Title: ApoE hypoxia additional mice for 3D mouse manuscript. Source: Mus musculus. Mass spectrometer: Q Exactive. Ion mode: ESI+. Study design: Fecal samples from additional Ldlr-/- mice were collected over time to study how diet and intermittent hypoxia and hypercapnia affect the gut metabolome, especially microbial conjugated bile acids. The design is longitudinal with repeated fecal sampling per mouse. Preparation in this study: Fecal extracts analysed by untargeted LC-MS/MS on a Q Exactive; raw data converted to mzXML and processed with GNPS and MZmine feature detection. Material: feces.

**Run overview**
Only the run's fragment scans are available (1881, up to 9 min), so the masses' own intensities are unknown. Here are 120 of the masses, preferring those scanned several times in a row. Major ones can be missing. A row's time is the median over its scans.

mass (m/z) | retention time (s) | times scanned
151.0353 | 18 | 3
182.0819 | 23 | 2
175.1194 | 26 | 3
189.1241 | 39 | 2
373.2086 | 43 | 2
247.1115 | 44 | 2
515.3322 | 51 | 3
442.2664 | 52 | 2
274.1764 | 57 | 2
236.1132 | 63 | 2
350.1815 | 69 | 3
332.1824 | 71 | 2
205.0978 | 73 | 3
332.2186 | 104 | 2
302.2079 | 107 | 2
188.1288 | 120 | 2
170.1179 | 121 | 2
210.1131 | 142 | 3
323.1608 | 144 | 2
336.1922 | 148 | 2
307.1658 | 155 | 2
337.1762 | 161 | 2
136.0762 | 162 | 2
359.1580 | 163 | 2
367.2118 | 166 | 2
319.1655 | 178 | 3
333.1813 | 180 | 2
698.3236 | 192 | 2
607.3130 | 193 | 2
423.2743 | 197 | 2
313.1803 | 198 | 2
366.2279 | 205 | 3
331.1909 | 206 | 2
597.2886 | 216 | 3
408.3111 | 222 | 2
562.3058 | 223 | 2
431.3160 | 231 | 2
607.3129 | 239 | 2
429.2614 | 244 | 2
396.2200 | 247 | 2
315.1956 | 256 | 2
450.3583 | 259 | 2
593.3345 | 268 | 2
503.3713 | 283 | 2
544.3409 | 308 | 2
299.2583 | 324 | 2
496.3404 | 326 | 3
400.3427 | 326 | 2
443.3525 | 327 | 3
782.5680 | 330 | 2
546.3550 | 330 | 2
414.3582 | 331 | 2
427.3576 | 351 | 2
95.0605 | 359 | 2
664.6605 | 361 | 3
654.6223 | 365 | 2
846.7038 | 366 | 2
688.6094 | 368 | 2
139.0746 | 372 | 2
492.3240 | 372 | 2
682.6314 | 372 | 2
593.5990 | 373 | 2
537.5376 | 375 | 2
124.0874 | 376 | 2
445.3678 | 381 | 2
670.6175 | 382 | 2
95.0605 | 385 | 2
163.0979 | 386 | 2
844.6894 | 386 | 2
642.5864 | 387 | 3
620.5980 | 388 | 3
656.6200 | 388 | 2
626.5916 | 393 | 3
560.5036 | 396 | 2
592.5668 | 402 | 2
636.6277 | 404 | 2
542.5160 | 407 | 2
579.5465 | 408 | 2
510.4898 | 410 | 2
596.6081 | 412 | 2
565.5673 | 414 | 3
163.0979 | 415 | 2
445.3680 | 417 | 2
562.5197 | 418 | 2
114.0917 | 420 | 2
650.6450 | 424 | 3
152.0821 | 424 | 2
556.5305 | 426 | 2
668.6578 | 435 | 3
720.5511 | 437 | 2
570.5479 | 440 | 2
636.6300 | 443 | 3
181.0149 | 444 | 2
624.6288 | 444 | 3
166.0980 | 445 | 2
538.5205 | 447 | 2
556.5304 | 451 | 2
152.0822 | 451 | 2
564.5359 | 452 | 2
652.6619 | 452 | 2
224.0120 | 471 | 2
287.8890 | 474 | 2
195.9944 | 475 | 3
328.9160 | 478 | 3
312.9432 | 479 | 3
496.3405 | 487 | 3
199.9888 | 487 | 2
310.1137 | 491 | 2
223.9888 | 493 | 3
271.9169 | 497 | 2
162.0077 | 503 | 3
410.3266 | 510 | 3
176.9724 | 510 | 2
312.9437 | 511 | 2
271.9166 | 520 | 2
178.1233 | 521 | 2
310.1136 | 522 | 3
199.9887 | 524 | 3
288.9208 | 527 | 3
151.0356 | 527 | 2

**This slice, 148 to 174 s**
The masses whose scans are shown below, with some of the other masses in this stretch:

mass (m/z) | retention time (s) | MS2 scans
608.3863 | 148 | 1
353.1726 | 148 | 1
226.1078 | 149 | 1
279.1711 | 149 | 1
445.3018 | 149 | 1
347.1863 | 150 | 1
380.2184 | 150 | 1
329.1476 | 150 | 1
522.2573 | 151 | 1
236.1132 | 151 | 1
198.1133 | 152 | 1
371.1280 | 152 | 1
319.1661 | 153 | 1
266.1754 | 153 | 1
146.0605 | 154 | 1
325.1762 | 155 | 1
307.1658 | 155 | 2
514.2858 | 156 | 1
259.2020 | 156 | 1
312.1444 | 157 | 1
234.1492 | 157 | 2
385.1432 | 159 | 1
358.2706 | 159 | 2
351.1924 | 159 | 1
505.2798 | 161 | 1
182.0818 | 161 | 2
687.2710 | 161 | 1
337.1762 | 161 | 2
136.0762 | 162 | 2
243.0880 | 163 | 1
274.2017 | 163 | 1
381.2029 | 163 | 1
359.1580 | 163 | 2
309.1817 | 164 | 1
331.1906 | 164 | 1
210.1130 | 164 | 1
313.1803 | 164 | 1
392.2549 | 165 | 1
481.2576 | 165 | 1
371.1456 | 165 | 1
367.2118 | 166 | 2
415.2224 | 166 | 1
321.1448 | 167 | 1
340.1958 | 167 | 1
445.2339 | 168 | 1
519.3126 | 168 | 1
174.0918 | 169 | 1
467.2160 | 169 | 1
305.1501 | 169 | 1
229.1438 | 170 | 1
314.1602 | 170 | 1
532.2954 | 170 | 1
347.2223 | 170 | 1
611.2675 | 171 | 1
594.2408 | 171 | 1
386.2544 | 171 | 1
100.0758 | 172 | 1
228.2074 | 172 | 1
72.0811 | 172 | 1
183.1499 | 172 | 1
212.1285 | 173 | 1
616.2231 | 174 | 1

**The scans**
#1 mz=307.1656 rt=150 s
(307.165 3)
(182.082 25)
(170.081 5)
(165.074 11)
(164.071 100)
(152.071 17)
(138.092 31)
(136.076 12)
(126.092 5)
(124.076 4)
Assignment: The ion is C16H23N2O4+. Confidence 0.99.
Peaks: 307.165 C16H23N2O4+ (precursor); 182.082 C9H12NO3+; 170.081 C8H12NO3+; 164.071 C9H10NO2+; 152.071 C8H10NO2+; 138.092 C8H12NO+; 136.076 C8H10NO+; 126.092 C7H12NO+

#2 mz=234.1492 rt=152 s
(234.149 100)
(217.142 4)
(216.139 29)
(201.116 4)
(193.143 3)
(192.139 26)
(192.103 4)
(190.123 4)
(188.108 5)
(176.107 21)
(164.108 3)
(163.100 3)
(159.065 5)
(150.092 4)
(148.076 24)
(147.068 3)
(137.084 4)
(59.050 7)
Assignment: The ion is C14H20NO2+. Confidence 0.97.
Peaks: 234.149 C14H20NO2+ (precursor); 216.139 C14H18NO+; 201.116 C13H15NO+•; 192.139 C12H18NO+; 192.103 C11H14NO2+; 190.123 C12H16NO+; 188.108 C12H14NO+; 176.107 C11H14NO+; 164.108 C10H14NO+; 150.092 C9H12NO+; 148.076 C9H10NO+; 137.084 C8H11NO+•; 59.050 C3H7O+

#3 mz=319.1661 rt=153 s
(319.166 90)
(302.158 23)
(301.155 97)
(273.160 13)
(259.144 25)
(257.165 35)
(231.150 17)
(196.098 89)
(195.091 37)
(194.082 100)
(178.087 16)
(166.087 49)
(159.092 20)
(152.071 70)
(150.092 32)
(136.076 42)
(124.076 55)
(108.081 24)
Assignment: The ion is C17H23N2O4+. Confidence 0.97.
Peaks: 319.166 C17H23N2O4+ (precursor); 301.155 C17H21N2O3+; 273.160 C16H21N2O2+; 259.144 C15H19N2O2+; 257.165 C16H21N2O+; 231.150 C14H19N2O+; 196.098 C10H14NO3+; 194.082 C10H12NO3+; 178.087 C10H12NO2+; 166.087 C9H12NO2+; 159.092 C10H11N2+; 152.071 C8H10NO2+; 150.092 C9H12NO+; 136.076 C8H10NO+; 124.076 C7H10NO+; 108.081 C7H10N+

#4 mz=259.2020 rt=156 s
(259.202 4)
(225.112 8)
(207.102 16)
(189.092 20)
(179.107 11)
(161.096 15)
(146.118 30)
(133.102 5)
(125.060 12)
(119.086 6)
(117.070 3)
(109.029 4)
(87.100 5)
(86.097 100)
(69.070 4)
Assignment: C13H27N2O3+; most likely C13H26N2O3 as [M+H]+. No structure assigned. Confidence 0.99.
Candidates for C13H26N2O3 [M+H]+, with the chance of each: 0.13 Leu-leu-ome, COC(=O)C(CC(C)C)NC(=O)C(N)CC(C)C; 0.87 not listed
Peaks: 259.202 C13H27N2O3+ (precursor); 146.118 C7H16NO2+; 133.102 C10H13+; 125.060 C7H9O2+; 119.086 C9H11+; 109.029 C6H5O2+; 86.097 C5H12N+; 69.070 C5H9+

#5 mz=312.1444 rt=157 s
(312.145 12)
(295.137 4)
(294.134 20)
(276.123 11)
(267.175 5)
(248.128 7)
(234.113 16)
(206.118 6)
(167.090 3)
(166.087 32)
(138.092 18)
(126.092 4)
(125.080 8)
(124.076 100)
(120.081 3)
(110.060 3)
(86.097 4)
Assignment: C15H22NO6+; most likely C15H21NO6 as [M+H]+. No structure assigned. Confidence 0.72.
Candidates for C15H21NO6 [M+H]+, with the chance of each: 0.14 Domoic acid, CC(=CC=CC(C)C(=O)O)C1CNC(C(=O)O)C1CC(=O)O; 0.86 not listed
Peaks: 312.145 C15H22NO6+ (precursor); 294.134 C15H20NO5+; 276.123 C15H18NO4+; 248.128 C14H18NO3+; 234.113 C13H16NO3+; 206.118 C12H16NO2+; 166.087 C9H12NO2+; 138.092 C8H12NO+; 124.076 C7H10NO+

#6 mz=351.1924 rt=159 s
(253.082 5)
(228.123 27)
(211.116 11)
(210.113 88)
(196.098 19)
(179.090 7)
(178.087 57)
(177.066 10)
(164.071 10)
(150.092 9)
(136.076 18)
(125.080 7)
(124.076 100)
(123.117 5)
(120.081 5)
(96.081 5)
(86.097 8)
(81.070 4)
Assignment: Low-mass fragments fit 150.092 C9H12NO+, 136.076 C8H10NO+, 124.076 C7H10NO+, 123.117 C9H15+, 86.097 C5H12N+. Often a marker: 136.076 (tyrosine immonium); isomers are possible. Ranked ion formulas (unconfirmed): C18H27N2O5+, score 0.27. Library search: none.

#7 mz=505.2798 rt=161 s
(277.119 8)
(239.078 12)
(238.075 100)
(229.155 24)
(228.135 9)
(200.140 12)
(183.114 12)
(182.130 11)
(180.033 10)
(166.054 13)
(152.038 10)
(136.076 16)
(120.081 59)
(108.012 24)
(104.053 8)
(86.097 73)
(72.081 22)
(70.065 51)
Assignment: Low-mass fragments fit 136.076 C8H10NO+, 120.081 C8H10N+, 86.097 C5H12N+, 72.081 C4H10N+, 70.065 C4H8N+. Often a marker: 136.076 (tyrosine immonium), 120.081 (phenylalanine immonium), 86.097 (leucine or isoleucine immonium); isomers are possible. No formula scored well. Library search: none.

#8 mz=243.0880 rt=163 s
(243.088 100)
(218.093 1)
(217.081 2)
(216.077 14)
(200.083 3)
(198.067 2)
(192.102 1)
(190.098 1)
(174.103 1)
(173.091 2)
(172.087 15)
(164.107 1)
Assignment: [M+H]+, C12H10N4O2, n1c(O)nc2nc3cc(C)c(C)cc3nc2c1O, lumichrome [level 2].
Peaks: 243.088 C12H11N4O2+ (precursor); 216.077 C11H10N3O2+; 200.083 C11H10N3O+; 198.067 C11H8N3O+; 172.087 C10H10N3+

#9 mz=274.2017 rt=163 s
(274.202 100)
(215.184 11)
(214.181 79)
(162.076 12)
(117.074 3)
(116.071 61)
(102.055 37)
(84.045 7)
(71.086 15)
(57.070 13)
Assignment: Level 3: related to the [M+H]+ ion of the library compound, CCCCCCCCNC(CC(=O)O)C(=O)O, with +C2H4 (+28.0313 Da). That gives C14H27NO4 ([M+H]+). The formula is firmer than the structure.
Peaks: 274.202 C14H28NO4+ (precursor); 214.181 C12H24NO2+; 162.076 C6H12NO4+; 116.071 C5H10NO2+; 102.055 C4H8NO2+; 84.045 C4H6NO+; 71.086 C5H11+; 57.070 C4H9+

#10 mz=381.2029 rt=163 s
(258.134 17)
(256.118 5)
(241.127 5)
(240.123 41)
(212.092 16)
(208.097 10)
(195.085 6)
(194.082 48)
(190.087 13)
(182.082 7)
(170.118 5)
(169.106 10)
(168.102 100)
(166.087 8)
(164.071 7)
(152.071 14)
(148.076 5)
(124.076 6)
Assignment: Ranked ion formulas (unconfirmed): C19H29N2O6+, score 0.63. The first would be C19H28N2O6 as [M+H]+. Assuming C19H29N2O6+: fragment formulas: 258.134 C12H20NO5+, 256.118 C12H18NO5+, 240.123 C12H18NO4+, 212.092 C10H14NO4+, 208.097 C11H14NO3+, 194.082 C10H12NO3+, 190.087 C11H12NO2+, 182.082 C9H12NO3+, 170.118 C9H16NO2+, 168.102 C9H14NO2+, 166.087 C9H12NO2+, 164.071 C9H10NO2+, 152.071 C8H10NO2+, 148.076 C9H10NO+, 124.076 C7H10NO+. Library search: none.

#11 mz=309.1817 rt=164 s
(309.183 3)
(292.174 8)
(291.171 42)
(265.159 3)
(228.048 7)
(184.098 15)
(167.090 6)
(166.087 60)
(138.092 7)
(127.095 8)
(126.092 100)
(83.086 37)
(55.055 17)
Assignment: Formula only (level 4): C16H24N2O4, [M+H]+.
Peaks: 309.183 C16H25N2O4+ (precursor); 291.171 C16H23N2O3+; 184.098 C9H14NO3+; 166.087 C9H12NO2+; 138.092 C8H12NO+; 126.092 C7H12NO+; 83.086 C6H11+; 55.055 C4H7+

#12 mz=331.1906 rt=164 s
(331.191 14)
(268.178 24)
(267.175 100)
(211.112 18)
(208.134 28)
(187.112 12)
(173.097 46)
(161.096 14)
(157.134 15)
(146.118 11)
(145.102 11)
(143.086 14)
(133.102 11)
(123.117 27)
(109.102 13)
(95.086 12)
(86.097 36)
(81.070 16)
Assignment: Losses from the precursor: CH2O2 + H2O to 267.175. Low-mass fragments fit 157.134 C8H17N2O+, 146.118 C7H16NO2+, 145.102 C11H13+, 143.086 C11H11+, 133.102 C10H13+, 123.117 C9H15+, 109.102 C8H13+, 95.086 C7H11+, 86.097 C5H12N+, 81.070 C6H9+. Often a marker: 86.097 (leucine or isoleucine immonium); isomers are possible. No formula scored well. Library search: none.

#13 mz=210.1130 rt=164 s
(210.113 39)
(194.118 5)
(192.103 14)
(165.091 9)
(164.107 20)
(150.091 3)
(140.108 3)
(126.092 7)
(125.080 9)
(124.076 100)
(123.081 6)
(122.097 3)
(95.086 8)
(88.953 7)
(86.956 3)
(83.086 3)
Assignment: The ion is C11H16NO3+. Confidence 1.00.
Peaks: 210.113 C11H16NO3+ (precursor); 192.103 C11H14NO2+; 165.091 C10H13O2+; 164.107 C10H14NO+; 126.092 C7H12NO+; 124.076 C7H10NO+; 123.081 C8H11O+; 95.086 C7H11+

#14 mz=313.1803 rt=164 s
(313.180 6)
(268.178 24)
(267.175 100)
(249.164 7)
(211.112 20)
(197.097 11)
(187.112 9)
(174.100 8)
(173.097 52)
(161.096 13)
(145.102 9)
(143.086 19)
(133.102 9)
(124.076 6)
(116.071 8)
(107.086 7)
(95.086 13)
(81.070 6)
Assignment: The ion is C20H25O3+. Confidence 1.00.
Peaks: 313.180 C20H25O3+ (precursor); 267.175 C19H23O+; 249.164 C19H21+; 211.112 C15H15O+; 197.097 C14H13O+; 187.112 C13H15O+; 173.097 C12H13O+; 161.096 C11H13O+; 145.102 C11H13+; 143.086 C11H11+; 133.102 C10H13+; 107.086 C8H11+; 95.086 C7H11+; 81.070 C6H9+

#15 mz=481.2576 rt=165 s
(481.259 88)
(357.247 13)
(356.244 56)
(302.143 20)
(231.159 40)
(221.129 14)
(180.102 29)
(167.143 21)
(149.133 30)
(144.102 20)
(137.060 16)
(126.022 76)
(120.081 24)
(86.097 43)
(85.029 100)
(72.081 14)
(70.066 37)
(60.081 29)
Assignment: C21H41N2O8S+; most likely C21H40N2O8S as [M+H]+. No structure assigned. Confidence 0.90. Likely class: Fatty Acyls.
Candidates for C21H40N2O8S [M+H]+, with the chance of each: 0.21 C[N+](C)(C)CC(CC(=O)[O-])OC(=O)CCCCCCCCCCC(=O)NCCS(=O)(=O)O (in silico); 0.79 not listed
Peaks: 481.259 C21H41N2O8S+ (precursor); 356.244 C19H34NO5+; 302.143 C14H24NO4S+; 231.159 C12H23O4+; 221.129 C12H17N2O2+; 180.102 C10H14NO2+; 167.143 C11H19O+; 149.133 C11H17+; 144.102 C7H14NO2+; 137.060 C8H9O2+; 126.022 C2H8NO3S+; 120.081 C8H10N+; 86.097 C5H12N+; 85.029 C4H5O2+; 72.081 C4H10N+; 70.066 C4H8N+; 60.081 C3H10N+

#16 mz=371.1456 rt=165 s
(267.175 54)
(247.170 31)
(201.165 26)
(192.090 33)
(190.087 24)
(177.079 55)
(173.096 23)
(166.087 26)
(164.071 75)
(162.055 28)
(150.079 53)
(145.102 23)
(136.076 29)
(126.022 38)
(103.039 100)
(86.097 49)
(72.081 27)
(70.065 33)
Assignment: Low-mass fragments fit 145.102 C11H13+, 136.076 C8H10NO+, 103.039 C4H7O3+, 86.097 C5H12N+, 72.081 C4H10N+, 70.065 C4H8N+. Often a marker: 136.076 (tyrosine immonium), 86.097 (leucine or isoleucine immonium), 70.065 (proline immonium); isomers are possible. Ranked ion formulas (unconfirmed): C16H23N2O8+, score 0.32; C17H27N2O3S2+, score 0.21. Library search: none.

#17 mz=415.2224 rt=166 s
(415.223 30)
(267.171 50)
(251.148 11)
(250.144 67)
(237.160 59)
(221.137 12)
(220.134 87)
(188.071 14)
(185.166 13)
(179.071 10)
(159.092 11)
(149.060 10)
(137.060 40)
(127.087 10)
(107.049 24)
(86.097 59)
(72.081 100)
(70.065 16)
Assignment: C23H31N2O5+; most likely C23H30N2O5 as [M+H]+. No structure assigned. Confidence 0.97.
Candidates for C23H30N2O5 [M+H]+, with the chance of each: 0.21 COc1cc(CCC(=O)NCCCCNC(=O)CCc2ccc(O)cc2)ccc1O (in silico); 0.79 not listed
Peaks: 415.223 C23H31N2O5+ (precursor); 267.171 C14H23N2O3+; 250.144 C14H20NO3+; 237.160 C13H21N2O2+; 220.134 C13H18NO2+; 188.071 C11H10NO2+; 185.166 C10H21N2O+; 179.071 C10H11O3+; 159.092 C10H11N2+; 149.060 C9H9O2+; 137.060 C8H9O2+; 127.087 C6H11N2O+; 107.049 C7H7O+; 86.097 C5H12N+; 72.081 C4H10N+; 70.065 C4H8N+

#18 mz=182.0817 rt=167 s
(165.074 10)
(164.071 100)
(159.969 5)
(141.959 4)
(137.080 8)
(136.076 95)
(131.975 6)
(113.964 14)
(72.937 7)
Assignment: C9H12NO3+; most likely C9H11NO3 as [M+H]+. No structure assigned. Confidence 0.90.
Peaks: 164.071 C9H10NO2+; 136.076 C8H10NO+

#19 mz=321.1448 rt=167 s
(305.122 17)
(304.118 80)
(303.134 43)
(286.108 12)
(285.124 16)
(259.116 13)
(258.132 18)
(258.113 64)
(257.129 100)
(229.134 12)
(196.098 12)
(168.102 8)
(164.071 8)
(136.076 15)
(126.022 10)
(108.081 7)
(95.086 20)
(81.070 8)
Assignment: The ion is C16H21N2O5+. Confidence 1.00.
Peaks: 304.118 C16H18NO5+; 303.134 C16H19N2O4+; 286.108 C16H16NO4+; 285.124 C16H17N2O3+; 258.113 C15H16NO3+; 257.129 C15H17N2O2+; 229.134 C14H17N2O+; 196.098 C10H14NO3+; 168.102 C9H14NO2+; 164.071 C9H10NO2+; 136.076 C8H10NO+; 108.081 C7H10N+; 95.086 C7H11+; 81.070 C6H9+

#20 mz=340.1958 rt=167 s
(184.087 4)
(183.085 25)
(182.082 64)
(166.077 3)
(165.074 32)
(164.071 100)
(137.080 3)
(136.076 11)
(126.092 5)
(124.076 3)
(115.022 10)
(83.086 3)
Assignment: Low-mass fragments fit 136.076 C8H10NO+. Ranked ion formulas (unconfirmed): C18H30NO3S+, score 0.09. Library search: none.

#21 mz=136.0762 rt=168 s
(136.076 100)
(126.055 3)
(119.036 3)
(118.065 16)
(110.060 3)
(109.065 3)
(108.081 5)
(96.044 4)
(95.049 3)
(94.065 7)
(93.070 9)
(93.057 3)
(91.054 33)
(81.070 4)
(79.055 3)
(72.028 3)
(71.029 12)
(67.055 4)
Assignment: The ion is C8H10NO+. Confidence 1.00.
Peaks: 136.076 C8H10NO+ (precursor); 118.065 C8H8N+; 110.060 C6H8NO+; 109.065 C7H9O+; 108.081 C7H10N+; 96.044 C5H6NO+; 95.049 C6H7O+; 94.065 C6H8N+; 93.070 C7H9+; 91.054 C7H7+; 81.070 C6H9+; 79.055 C6H7+; 67.055 C5H7+

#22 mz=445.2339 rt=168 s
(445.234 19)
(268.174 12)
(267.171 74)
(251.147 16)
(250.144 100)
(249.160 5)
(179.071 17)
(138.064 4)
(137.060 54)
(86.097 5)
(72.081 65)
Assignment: [M+H]+ of C24H32N2O6; best candidate, uncertain: JBIR-94, COc1cc(CCC(=O)NCCCCNC(=O)CCc2ccc(O)c(OC)c2)ccc1O. Confidence 0.70.
Candidates for C24H32N2O6 [M+H]+, with the chance of each: 0.70 JBIR-94, COc1cc(CCC(=O)NCCCCNC(=O)CCc2ccc(O)c(OC)c2)ccc1O; 0.30 not listed
Peaks: 445.234 C24H33N2O6+ (precursor); 267.171 C14H23N2O3+; 250.144 C14H20NO3+; 249.160 C14H21N2O2+; 179.071 C10H11O3+; 137.060 C8H9O2+; 86.097 C5H12N+; 72.081 C4H10N+

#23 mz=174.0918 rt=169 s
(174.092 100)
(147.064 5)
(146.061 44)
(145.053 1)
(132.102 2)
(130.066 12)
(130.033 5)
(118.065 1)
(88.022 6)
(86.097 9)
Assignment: Ion formula probably C11H12NO+. This spectrum alone may not be enough to confirm it. Confidence 0.81.
Peaks: 174.092 C11H12NO+ (precursor); 146.061 C9H8NO+; 130.066 C9H8N+

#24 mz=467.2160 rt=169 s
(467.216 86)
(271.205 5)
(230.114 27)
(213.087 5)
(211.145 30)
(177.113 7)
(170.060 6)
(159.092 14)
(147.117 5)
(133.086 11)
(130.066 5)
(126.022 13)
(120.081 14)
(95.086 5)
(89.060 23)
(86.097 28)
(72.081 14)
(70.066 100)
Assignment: Appears at about the same time as scan 22, and the two masses fit one molecule, C24H32N2O6, as [M+H]+ there and [M+Na]+ here. That would make the ion C24H32N2NaO6+.
Peaks: 467.216 C24H32N2NaO6+ (precursor); 271.205 C17H28NaO+; 213.087 C9H13N2O4+; 211.145 C11H19N2O2+; 170.060 C11H8NO+; 159.092 C10H11N2+; 147.117 C11H15+; 130.066 C9H8N+; 120.081 C8H10N+; 95.086 C7H11+; 86.097 C5H12N+; 72.081 C4H10N+; 70.066 C4H8N+

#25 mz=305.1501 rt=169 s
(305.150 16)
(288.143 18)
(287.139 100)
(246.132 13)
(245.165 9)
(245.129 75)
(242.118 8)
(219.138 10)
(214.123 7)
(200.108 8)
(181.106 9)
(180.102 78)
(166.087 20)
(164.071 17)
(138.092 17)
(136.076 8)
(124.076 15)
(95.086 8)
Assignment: C16H21N2O4+; most likely C16H20N2O4 as [M+H]+. No structure assigned. Confidence 0.96.
Candidates for C16H20N2O4 [M+H]+, with the chance of each: 0.06 CCC1=C(C=C2NC(=O)C(CCC(=O)O)=C2C)NC(=O)C1C; 0.04 CCC1C(=O)NC(C=C2NC(=O)C(CCC(=O)O)=C2C)=C1C; 0.90 not listed
Peaks: 305.150 C16H21N2O4+ (precursor); 287.139 C16H19N2O3+; 245.129 C14H17N2O2+; 242.118 C15H16NO2+; 219.138 C14H19O2+; 214.123 C14H16NO+; 200.108 C13H14NO+; 180.102 C10H14NO2+; 166.087 C9H12NO2+; 164.071 C9H10NO2+; 138.092 C8H12NO+; 136.076 C8H10NO+; 124.076 C7H10NO+; 95.086 C7H11+

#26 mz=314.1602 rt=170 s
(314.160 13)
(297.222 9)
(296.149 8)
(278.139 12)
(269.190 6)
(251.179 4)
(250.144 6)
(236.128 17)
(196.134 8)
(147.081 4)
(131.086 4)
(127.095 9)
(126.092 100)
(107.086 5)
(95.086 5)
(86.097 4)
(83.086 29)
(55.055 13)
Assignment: The ion is C15H24NO6+. A better scan would help confirm this. Confidence 0.93.
Peaks: 314.160 C15H24NO6+ (precursor); 296.149 C15H22NO5+; 278.139 C15H20NO4+; 250.144 C14H20NO3+; 236.128 C13H18NO3+; 196.134 C11H18NO2+; 126.092 C7H12NO+; 107.086 C8H11+; 95.086 C7H11+; 83.086 C6H11+; 55.055 C4H7+

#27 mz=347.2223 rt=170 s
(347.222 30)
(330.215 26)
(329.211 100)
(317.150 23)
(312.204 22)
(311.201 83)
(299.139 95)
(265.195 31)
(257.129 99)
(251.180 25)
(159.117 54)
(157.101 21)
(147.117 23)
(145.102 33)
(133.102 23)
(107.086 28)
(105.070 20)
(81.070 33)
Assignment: C21H31O4+; most likely C21H30O4 as [M+H]+. No structure assigned. Confidence 0.74.
Candidates for C21H30O4 [M+H]+, with the chance of each: 0.15 CC12CCC(O)CC1=CCC1C2CCC2(C)C1CC1OC12C(=O)CO; 0.13 CC12CCC(O)CC1=CCC1C2CCC2(C)C3C4COC12OC3CO4; 0.13 CC1OC(=O)C23CCC4C(CC=C5CC(O)CCC54C)C2(O)CCC13; 0.59 not listed
Peaks: 347.222 C21H31O4+ (precursor); 329.211 C21H29O3+; 311.201 C21H27O2+; 265.195 C20H25+; 251.180 C19H23+; 159.117 C12H15+; 157.101 C12H13+; 147.117 C11H15+; 145.102 C11H13+; 133.102 C10H13+; 107.086 C8H11+; 105.070 C8H9+; 81.070 C6H9+

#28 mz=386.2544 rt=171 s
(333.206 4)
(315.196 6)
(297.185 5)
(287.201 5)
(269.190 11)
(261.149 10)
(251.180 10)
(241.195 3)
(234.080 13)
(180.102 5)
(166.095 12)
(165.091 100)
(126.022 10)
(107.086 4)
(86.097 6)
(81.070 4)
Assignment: C20H36NO6+; most likely C20H32O6 as [M+NH4]+. No structure assigned. A better scan would help confirm this. Confidence 0.89.
Peaks: 333.206 C20H29O4+; 315.196 C20H27O3+; 297.185 C20H25O2+; 287.201 C19H27O2+; 269.190 C19H25O+; 251.180 C19H23+; 180.102 C10H14NO2+; 165.091 C10H13O2+

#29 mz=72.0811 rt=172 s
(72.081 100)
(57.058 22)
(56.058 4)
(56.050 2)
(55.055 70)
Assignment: Ion formula probably C4H10N+. Confidence 0.87.
Peaks: 72.081 C4H10N+ (precursor); 55.055 C4H7+

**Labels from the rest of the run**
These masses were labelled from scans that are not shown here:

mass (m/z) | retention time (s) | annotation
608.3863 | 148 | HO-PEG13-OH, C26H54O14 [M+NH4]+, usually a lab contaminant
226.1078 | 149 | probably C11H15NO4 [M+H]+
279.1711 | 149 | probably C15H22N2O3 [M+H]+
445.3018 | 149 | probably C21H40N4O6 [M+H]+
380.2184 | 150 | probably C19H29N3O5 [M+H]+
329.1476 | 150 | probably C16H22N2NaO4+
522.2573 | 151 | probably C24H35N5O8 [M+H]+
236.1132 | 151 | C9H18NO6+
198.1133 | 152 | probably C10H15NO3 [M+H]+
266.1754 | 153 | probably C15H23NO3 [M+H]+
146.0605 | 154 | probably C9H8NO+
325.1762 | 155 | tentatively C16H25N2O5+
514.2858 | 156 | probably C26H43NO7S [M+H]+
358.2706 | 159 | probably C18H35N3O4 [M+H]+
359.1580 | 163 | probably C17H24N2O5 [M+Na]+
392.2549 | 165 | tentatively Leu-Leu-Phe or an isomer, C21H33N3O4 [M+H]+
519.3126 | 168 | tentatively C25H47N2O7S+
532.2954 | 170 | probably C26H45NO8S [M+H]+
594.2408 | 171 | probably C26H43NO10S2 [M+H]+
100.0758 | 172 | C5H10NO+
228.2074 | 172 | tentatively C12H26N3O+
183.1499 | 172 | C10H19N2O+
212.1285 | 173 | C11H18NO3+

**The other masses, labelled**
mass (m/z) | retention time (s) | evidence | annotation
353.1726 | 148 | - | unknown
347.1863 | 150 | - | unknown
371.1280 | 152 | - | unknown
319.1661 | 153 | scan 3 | C17H23N2O4+
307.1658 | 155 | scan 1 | C16H23N2O4+
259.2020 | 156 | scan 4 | probably C13H26N2O3 [M+H]+
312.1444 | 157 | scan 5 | probably C15H21NO6 [M+H]+
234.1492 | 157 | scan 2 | C14H20NO2+
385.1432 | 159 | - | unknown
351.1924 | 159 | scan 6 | unknown
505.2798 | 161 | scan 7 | unknown
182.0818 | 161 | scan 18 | probably C9H11NO3 [M+H]+
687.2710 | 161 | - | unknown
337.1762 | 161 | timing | probably [M+H]+ of the molecule that gives 359.1580 (C17H24N2O5)
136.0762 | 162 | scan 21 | C8H10NO+
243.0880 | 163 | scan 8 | putatively lumichrome, C12H10N4O2 [M+H]+
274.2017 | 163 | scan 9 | probably C14H27NO4 [M+H]+
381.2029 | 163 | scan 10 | unknown
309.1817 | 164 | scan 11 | probably C16H24N2O4 [M+H]+
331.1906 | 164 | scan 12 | unknown
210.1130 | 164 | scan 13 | C11H16NO3+
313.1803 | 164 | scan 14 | C20H25O3+
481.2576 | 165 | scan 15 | probably C21H40N2O8S [M+H]+
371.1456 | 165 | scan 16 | unknown
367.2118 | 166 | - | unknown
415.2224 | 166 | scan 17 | probably C23H30N2O5 [M+H]+
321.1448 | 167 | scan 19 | C16H21N2O5+
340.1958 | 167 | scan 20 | unknown
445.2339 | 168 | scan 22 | tentatively JBIR-94, C24H32N2O6 [M+H]+
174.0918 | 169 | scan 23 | tentatively C11H12NO+
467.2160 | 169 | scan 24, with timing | probably [M+Na]+ of the molecule that gives 445.2339 (tentatively JBIR-94)
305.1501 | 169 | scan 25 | probably C16H20N2O4 [M+H]+
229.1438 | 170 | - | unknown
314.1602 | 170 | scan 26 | probably C15H24NO6+
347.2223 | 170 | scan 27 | probably C21H30O4 [M+H]+
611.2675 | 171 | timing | probably [M+NH4]+ of the molecule that gives 594.2408 (C26H43NO10S2)
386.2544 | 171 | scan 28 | probably C20H32O6 [M+NH4]+
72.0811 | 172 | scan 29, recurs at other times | tentatively C4H10N+ (perhaps background, or a peak's tail)
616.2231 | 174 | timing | probably [M+Na]+ of the molecule that gives 594.2408 (C26H43NO10S2)

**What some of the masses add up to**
- At 163 s, 2 masses probably come from one molecule, C17H24N2O5: 359.1580 [M+Na]+ and 337.1762 [M+H]+.
- At 168 s, 2 masses probably come from one molecule, tentatively JBIR-94 (C24H32N2O6): 445.2339 [M+H]+ and 467.2160 [M+Na]+.
- At 171 s, 3 masses probably come from one molecule, C26H43NO10S2: 594.2408 [M+H]+, 616.2231 [M+Na]+ and 611.2675 [M+NH4]+.